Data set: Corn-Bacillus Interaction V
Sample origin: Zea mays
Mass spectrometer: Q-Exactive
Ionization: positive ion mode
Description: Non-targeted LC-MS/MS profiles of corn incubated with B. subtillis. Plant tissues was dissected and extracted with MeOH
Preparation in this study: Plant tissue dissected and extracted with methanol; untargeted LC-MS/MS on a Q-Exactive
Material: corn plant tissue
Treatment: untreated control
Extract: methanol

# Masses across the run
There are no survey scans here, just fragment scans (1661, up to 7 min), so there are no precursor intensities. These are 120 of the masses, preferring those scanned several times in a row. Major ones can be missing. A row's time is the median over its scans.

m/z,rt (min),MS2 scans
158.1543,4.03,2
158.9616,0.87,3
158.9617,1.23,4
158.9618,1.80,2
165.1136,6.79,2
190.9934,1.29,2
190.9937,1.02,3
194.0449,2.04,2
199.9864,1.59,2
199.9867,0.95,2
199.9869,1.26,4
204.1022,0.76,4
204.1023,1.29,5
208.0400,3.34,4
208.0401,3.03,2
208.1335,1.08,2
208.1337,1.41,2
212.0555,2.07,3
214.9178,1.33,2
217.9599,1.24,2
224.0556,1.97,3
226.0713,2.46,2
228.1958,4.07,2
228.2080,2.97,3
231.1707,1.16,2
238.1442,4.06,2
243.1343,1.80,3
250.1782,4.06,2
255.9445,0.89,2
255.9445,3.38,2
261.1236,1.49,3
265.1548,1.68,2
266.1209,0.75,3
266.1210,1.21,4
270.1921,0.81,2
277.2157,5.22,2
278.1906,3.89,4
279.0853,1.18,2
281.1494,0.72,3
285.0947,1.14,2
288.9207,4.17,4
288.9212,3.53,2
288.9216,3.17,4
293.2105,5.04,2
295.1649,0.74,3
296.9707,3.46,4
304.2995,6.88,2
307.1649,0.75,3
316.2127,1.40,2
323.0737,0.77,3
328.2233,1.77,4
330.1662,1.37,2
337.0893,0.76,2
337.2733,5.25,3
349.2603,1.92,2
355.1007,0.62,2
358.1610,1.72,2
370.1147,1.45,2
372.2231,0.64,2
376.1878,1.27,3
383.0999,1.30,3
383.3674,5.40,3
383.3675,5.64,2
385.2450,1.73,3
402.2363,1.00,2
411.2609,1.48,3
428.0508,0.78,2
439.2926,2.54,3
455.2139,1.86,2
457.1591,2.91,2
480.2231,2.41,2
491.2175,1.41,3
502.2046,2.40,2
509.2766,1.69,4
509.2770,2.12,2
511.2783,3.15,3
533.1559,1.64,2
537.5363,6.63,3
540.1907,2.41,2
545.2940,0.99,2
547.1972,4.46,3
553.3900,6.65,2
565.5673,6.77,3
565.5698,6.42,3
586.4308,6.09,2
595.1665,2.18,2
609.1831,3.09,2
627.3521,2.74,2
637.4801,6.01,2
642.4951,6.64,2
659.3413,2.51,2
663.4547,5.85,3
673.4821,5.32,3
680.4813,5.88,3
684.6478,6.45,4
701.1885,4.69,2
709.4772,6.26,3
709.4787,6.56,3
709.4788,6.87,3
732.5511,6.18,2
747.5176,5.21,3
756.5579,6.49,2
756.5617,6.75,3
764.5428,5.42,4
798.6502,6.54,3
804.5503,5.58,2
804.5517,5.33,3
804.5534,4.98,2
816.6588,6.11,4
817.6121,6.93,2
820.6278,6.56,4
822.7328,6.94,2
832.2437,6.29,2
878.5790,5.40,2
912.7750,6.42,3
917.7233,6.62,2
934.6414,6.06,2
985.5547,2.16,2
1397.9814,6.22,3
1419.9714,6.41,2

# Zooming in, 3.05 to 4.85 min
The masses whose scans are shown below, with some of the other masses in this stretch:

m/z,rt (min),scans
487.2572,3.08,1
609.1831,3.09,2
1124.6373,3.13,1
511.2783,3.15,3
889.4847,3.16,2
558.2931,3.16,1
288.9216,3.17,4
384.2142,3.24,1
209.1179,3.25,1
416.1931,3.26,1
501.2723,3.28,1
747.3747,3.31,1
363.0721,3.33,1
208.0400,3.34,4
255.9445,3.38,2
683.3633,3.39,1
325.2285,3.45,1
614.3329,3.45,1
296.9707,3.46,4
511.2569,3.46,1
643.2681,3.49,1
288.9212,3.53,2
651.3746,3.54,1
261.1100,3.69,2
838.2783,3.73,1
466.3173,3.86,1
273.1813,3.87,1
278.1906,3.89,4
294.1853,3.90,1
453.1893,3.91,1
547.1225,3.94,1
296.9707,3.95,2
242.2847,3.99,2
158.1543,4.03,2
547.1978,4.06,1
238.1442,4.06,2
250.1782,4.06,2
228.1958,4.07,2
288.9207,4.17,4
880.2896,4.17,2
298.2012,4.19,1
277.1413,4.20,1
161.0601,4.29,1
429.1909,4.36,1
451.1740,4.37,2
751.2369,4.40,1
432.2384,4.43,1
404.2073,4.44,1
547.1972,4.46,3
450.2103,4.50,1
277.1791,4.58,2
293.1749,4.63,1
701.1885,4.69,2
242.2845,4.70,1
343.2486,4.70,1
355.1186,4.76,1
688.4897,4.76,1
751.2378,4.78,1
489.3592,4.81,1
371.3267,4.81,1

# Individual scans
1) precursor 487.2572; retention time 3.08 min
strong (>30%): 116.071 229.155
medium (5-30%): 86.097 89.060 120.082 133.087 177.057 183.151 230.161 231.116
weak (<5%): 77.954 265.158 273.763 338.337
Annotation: By mass alone: 116.071 C5H10NO2+, 89.060 C4H9O2+, 86.097 C5H12N+. Often a marker: 86.097 (leucine or isoleucine immonium); isomers are possible.

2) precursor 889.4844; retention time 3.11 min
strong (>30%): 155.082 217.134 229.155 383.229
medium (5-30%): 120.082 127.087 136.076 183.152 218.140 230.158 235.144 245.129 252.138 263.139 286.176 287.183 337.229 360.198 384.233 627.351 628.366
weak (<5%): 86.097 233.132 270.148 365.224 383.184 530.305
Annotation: Tentatively CCC(C)C(NC(=O)C1CCCN1C(=O)CNC(=O)C1CCCN1C(=O)C(Cc1ccccc1)NC(=O)C1CCCN1C(=O)C(Cc1ccc(O)cc1)NC(=O)C(N)C(C)C)C(=O)O or a related isomer (C46H64N8O10, [M+H]+). Estimated probability 0.51.
Assigned peaks:
337.229: C11H29N8O4+
287.183: C11H23N6O3+
286.176: C13H24N3O4+
263.139: C14H19N2O3+
252.138: C17H18NO+
245.129: C14H17N2O2+
235.144: C13H19N2O2+
229.155: C11H21N2O3+
218.140: C11H16N5+
217.134: C13H17N2O+
155.082: C7H11N2O2+
136.076: C8H10NO+
127.087: C6H11N2O+
Ranked candidates for C46H64N8O10 [M+H]+:
CCC(C)C(NC(=O)C1CCCN1C(=O)CNC(=O)C1CCCN1C(=O)C(Cc1ccccc1)NC(=O)C1CCCN1C(=O)C(Cc1ccc(O)cc1)NC(=O)C(N)C(C)C)C(=O)O 37%
CCC(C)C(NC(=O)C1CCCN1C(=O)CNC(=O)C1CCCN1C(=O)C(Cc1ccccc1)NC(=O)C1CCCN1C(=O)C(NC(=O)C(N)Cc1ccc(O)cc1)C(C)C)C(=O)O (in silico) 3%
none of these 60%

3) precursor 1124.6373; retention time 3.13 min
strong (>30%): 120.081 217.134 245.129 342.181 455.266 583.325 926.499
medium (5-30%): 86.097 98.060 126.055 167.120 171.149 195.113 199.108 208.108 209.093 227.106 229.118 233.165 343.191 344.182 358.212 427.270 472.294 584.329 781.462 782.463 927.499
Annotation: By mass alone: 126.055 C6H8NO2+, 120.081 C8H10N+, 98.060 C5H8NO+, 86.097 C5H12N+. Often a marker: 120.081 (phenylalanine immonium); isomers are possible.

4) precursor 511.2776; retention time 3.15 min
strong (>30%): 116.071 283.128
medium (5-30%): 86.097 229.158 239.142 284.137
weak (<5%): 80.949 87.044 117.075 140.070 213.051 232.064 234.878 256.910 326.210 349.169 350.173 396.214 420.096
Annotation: Ion formula probably C24H39N4O8+. Estimated probability 0.66.
Assigned peaks:
284.137: C13H20N2O5+•
283.128: C13H19N2O5+
229.158: C16H21O+
116.071: C5H10NO2+
86.097: C5H12N+

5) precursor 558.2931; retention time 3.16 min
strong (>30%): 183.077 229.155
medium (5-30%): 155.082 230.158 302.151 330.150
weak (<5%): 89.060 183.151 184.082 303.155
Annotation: Likely formula C28H39N5O7 ([M+H]+, ion C28H40N5O7+). Estimated probability 0.76.
Assigned peaks:
229.155: C11H21N2O3+
183.077: C8H11N2O3+
155.082: C7H11N2O2+

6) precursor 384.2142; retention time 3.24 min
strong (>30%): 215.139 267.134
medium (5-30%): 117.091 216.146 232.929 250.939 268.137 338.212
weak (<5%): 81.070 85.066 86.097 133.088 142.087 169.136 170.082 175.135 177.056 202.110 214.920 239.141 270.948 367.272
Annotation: Likely formula C18H29N3O6 ([M+H]+, ion C18H30N3O6+). Estimated probability 0.94.
Assigned peaks:
267.134: C13H19N2O4+
215.139: C10H19N2O3+
117.091: C6H13O2+

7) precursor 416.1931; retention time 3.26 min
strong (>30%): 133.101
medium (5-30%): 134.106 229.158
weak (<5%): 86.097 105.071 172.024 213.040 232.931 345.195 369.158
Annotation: Likely formula C19H26O9 ([M+NH4]+, ion C19H30NO9+). Estimated probability 0.96.
Assigned peaks:
229.158: C16H21O+
213.040: C9H9O6+
133.101: C10H13+
Ranked candidates for C19H26O9 [M+NH4]+:
CC(C)c1ccc(COC2OC(COC(=O)CC(=O)O)C(O)C(O)C2O)cc1 (in silico) 16%
none of these 84%

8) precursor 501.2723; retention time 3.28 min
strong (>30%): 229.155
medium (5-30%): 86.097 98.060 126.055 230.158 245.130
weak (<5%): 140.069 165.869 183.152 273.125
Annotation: Composition C26H37N4O6+; not identified further. Estimated probability 0.98.
Assigned peaks:
245.130: C14H17N2O2+
229.155: C11H21N2O3+
126.055: C6H8NO2+
98.060: C5H8NO+
86.097: C5H12N+

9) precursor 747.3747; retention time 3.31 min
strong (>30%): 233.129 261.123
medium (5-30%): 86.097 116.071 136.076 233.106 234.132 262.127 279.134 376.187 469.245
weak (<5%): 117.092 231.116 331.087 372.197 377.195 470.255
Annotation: Likely formula C39H50N6O9 ([M+H]+, ion C39H51N6O9+). Estimated probability 0.85.
Assigned peaks:
376.187: C19H26N3O5+
261.123: C14H17N2O3+
233.129: C13H17N2O2+
233.106: C16H13N2+
136.076: C8H10NO+
116.071: C5H10NO2+
86.097: C5H12N+

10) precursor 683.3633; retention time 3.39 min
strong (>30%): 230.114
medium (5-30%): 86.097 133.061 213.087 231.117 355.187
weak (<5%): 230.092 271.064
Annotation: Ion formula probably C31H51N6O11+. Estimated probability 0.84.
Assigned peaks:
230.114: C9H16N3O4+
230.092: C12H12N3O2+
213.087: C9H13N2O4+
133.061: C4H9N2O3+
86.097: C5H12N+

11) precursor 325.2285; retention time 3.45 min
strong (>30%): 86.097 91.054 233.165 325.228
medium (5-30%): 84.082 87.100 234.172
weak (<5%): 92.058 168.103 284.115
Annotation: Composition C21H29N2O+; not identified further. Estimated probability 1.00. Class: Carboxylic acids and derivatives.
Assigned peaks:
325.228: C21H29N2O+ (precursor)
233.165: C14H21N2O+ (loss of C7H8)
91.054: C7H7+
86.097: C5H12N+
84.082: C5H10N+

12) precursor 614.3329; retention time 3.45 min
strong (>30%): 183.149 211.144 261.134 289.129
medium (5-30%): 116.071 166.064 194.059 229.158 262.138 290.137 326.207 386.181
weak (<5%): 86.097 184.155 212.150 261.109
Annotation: Ion formula probably C30H44N7O7+. Estimated probability 0.57.
Assigned peaks:
386.181: C19H24N5O4+
290.137: C12H16N7O2+
229.158: C16H21O+
211.144: C11H19N2O2+
194.059: C11H6N4+•
183.149: C10H19N2O+
116.071: C5H10NO2+

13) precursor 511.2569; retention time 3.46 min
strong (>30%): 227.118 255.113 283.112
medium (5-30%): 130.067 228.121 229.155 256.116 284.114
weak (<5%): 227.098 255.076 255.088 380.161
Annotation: Likely formula C27H34N4O6 ([M+H]+, ion C27H35N4O6+). Estimated probability 0.96.
Assigned peaks:
380.161: C21H22N3O4+
255.113: C15H15N2O2+
255.088: C13H11N4O2+
229.155: C11H21N2O3+
227.118: C14H15N2O+

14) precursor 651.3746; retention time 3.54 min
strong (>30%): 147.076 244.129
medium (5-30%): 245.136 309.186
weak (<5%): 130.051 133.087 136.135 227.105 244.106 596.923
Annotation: Composition C31H51N6O9+; not identified further. Estimated probability 0.95.
Assigned peaks:
309.186: C21H25O2+
245.136: C8H17N6O3+
244.129: C10H18N3O4+
147.076: C5H11N2O3+

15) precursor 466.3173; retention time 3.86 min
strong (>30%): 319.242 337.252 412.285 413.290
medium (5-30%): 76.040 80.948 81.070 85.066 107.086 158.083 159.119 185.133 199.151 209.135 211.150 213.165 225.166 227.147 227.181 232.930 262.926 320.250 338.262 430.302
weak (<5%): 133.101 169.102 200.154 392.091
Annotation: [M+H]+ of C26H43NO6. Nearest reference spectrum glycocholic acid, CC(CCC(=O)NCC(=O)O)C1CCC2C3C(O)CC4CC(O)CCC4(C)C3CC(O)C12C; the fit is partial, so an isomer is as likely. (Steroids and steroid derivatives).
Assigned peaks:
412.285: C26H38NO3+ (loss of 3 H2O)
338.262: C24H34O+•
337.252: C24H33O+
319.242: C24H31+
213.165: C16H21+
185.133: C14H17+
169.102: C13H13+
133.101: C10H13+
107.086: C8H11+
81.070: C6H9+
76.040: C2H6NO2+

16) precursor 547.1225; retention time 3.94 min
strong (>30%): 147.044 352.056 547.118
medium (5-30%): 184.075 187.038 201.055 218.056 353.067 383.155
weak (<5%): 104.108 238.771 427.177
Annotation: Likely formula C27H24O11 ([M+Na]+, ion C27H24NaO11+). Estimated probability 0.96.
Assigned peaks:
547.118: C27H24NaO11+ (precursor)
353.067: C19H13O7+
201.055: C12H9O3+
187.038: C11H7O3+
147.044: C9H7O2+

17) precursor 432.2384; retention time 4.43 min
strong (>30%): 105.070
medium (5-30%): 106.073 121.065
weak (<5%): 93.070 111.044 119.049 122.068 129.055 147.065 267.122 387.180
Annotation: Likely formula C24H30O6 ([M+NH4]+, ion C24H34NO6+). Estimated probability 0.98.
Assigned peaks:
387.180: C22H27O6+ (loss of C2H7N)
147.065: C6H11O4+
121.065: C8H9O+
105.070: C8H9+

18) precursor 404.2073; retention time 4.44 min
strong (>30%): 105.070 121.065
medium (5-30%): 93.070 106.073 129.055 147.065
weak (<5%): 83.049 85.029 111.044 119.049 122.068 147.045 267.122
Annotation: Likely formula C22H26O6 ([M+NH4]+, ion C22H30NO6+). Estimated probability 0.96.
Assigned peaks:
147.065: C6H11O4+
129.055: C6H9O3+
121.065: C8H9O+
105.070: C8H9+
93.070: C7H9+
Ranked candidates for C22H26O6 [M+NH4]+:
Cc1ccc(C2OC3COC(c4ccc(C)cc4)OC3C(C(O)CO)O2)cc1 47%
Cc1ccc(C2OCC(C(O)C(O)C3COC(c4ccc(C)cc4)O3)O2)cc1 9%
Cc1ccccc1C1OC2COC(c3ccccc3C)OC2C(C(O)CO)O1 4%
Cc1ccc(C2OCC(C3OC(c4ccc(C)cc4)OC3C(O)CO)O2)cc1 3%
none of these 37%

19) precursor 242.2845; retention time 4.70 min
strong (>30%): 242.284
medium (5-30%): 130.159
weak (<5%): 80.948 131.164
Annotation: Composition C16H36N+; not identified further. Estimated probability 1.00.
Assigned peaks:
242.284: C16H36N+ (precursor)
130.159: C8H20N+

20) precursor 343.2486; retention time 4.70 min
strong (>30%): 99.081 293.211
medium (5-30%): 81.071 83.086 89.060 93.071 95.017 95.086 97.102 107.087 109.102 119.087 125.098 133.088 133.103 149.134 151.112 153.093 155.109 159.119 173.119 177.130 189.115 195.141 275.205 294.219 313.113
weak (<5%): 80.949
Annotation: Composition C19H35O5+; not identified further. Another ion of the same compound would help confirm this. Estimated probability 0.97.
Assigned peaks:
294.219: C18H30O3+•
293.211: C18H29O3+
151.112: C10H15O+
119.087: C9H11+
99.081: C6H11O+
97.102: C7H13+
95.086: C7H11+
83.086: C6H11+
81.071: C6H9+

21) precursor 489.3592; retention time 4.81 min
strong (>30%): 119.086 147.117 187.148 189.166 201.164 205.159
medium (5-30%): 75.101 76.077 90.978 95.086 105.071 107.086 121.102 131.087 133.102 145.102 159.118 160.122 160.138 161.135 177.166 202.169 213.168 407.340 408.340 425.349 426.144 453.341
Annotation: [M+H]+ of C30H48O5; probably euscaphic acid, CC1CCC2(C(=O)O)CCC3(C)C(=CCC4C5(C)CC(O)C(O)C(C)(C)C5CCC43C)C2C1(C)O or a near isomer. Estimated probability 0.88.
Assigned peaks:
205.159: C14H21O+
201.164: C15H21+
187.148: C14H19+
147.117: C11H15+
145.102: C11H13+
131.087: C10H11+
121.102: C9H13+
119.086: C9H11+
107.086: C8H11+
105.071: C8H9+
95.086: C7H11+
Ranked candidates for C30H48O5 [M+H]+:
euscaphic acid, CC1CCC2(C(=O)O)CCC3(C)C(=CCC4C5(C)CC(O)C(O)C(C)(C)C5CCC43C)C2C1(C)O 47%
arjunic acid, CC1(C)CCC2(C(=O)O)CCC3(C)C(=CCC4C5(C)CC(O)C(O)C(C)(C)C5CCC43C)C2C1O 7%
CC(C(=O)O)C1(O)CCC2C3=CCC4C5(C)CC(O)C(O)C(C)(C)C5CCC4(C)C3(C)CCC21C 4%
CC1(C)CCC2(C(=O)O)CCC3(C)C(=CCC4C5(C)CC(O)C(O)C(C)(C)C5CCC43C)C2(O)C1 4%
none of these 38%

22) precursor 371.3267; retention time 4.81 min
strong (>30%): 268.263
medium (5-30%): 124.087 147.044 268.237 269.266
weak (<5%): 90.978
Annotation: Composition C21H43N2O3+; not identified further. Estimated probability 0.99.
Assigned peaks:
268.263: C17H34NO+

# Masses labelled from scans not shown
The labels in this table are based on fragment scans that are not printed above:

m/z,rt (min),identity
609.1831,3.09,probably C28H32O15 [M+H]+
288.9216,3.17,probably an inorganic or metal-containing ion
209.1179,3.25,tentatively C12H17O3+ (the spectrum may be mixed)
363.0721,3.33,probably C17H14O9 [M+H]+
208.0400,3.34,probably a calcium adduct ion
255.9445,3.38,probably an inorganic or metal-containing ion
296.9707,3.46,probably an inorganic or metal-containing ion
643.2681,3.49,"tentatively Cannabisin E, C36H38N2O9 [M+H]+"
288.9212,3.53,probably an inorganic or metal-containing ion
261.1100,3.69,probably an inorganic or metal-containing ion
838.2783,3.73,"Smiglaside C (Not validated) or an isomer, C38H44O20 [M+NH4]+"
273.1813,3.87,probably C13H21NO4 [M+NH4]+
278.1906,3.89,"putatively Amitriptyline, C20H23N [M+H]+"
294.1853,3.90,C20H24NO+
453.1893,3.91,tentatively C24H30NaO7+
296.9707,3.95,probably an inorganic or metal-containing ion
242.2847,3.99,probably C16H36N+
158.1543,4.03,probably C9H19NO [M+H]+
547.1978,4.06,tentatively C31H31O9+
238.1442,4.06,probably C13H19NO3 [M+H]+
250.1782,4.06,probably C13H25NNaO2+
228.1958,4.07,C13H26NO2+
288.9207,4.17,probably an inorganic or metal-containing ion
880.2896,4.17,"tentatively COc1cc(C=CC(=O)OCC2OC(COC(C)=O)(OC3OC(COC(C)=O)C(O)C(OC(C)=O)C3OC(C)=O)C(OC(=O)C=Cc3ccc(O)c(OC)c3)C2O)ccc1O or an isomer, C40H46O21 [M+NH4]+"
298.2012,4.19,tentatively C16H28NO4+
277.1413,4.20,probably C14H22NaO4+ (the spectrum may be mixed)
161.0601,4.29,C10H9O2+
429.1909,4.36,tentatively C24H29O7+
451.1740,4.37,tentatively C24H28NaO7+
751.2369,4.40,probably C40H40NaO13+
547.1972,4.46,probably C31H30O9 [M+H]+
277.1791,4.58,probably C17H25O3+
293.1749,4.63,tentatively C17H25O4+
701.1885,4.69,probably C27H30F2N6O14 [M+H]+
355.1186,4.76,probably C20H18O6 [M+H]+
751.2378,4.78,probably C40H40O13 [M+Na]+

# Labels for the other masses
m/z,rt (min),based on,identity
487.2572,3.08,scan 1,unassigned
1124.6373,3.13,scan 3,unassigned
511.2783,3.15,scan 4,tentatively C24H39N4O8+
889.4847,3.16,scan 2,"tentatively CCC(C)C(NC(=O)C1CCCN1C(=O)CNC(=O)C1CCCN1C(=O)C(Cc1ccccc1)NC(=O)C1CCCN1C(=O)C(Cc1ccc(O)cc1)NC(=O)C(N)C(C)C)C(=O)O or an isomer, C46H64N8O10 [M+H]+"
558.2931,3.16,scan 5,probably C28H39N5O7 [M+H]+
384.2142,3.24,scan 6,probably C18H29N3O6 [M+H]+
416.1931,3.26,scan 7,probably C19H26O9 [M+NH4]+
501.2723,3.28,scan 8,C26H37N4O6+
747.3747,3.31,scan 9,probably C39H50N6O9 [M+H]+
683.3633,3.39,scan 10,tentatively C31H51N6O11+
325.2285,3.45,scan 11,C21H29N2O+
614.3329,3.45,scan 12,tentatively C30H44N7O7+
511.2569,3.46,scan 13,probably C27H34N4O6 [M+H]+
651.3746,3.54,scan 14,C31H51N6O9+
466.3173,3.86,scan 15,"tentatively glycocholic acid or an isomer, C26H43NO6 [M+H]+"
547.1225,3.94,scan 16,probably C27H24O11 [M+Na]+
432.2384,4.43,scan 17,probably C24H30O6 [M+NH4]+
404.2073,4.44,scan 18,probably C22H26O6 [M+NH4]+
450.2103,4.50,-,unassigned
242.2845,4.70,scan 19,C16H36N+
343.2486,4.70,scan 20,probably C19H35O5+
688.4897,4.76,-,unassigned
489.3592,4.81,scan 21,"likely euscaphic acid or an isomer, C30H48O5 [M+H]+"
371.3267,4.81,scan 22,C21H43N2O3+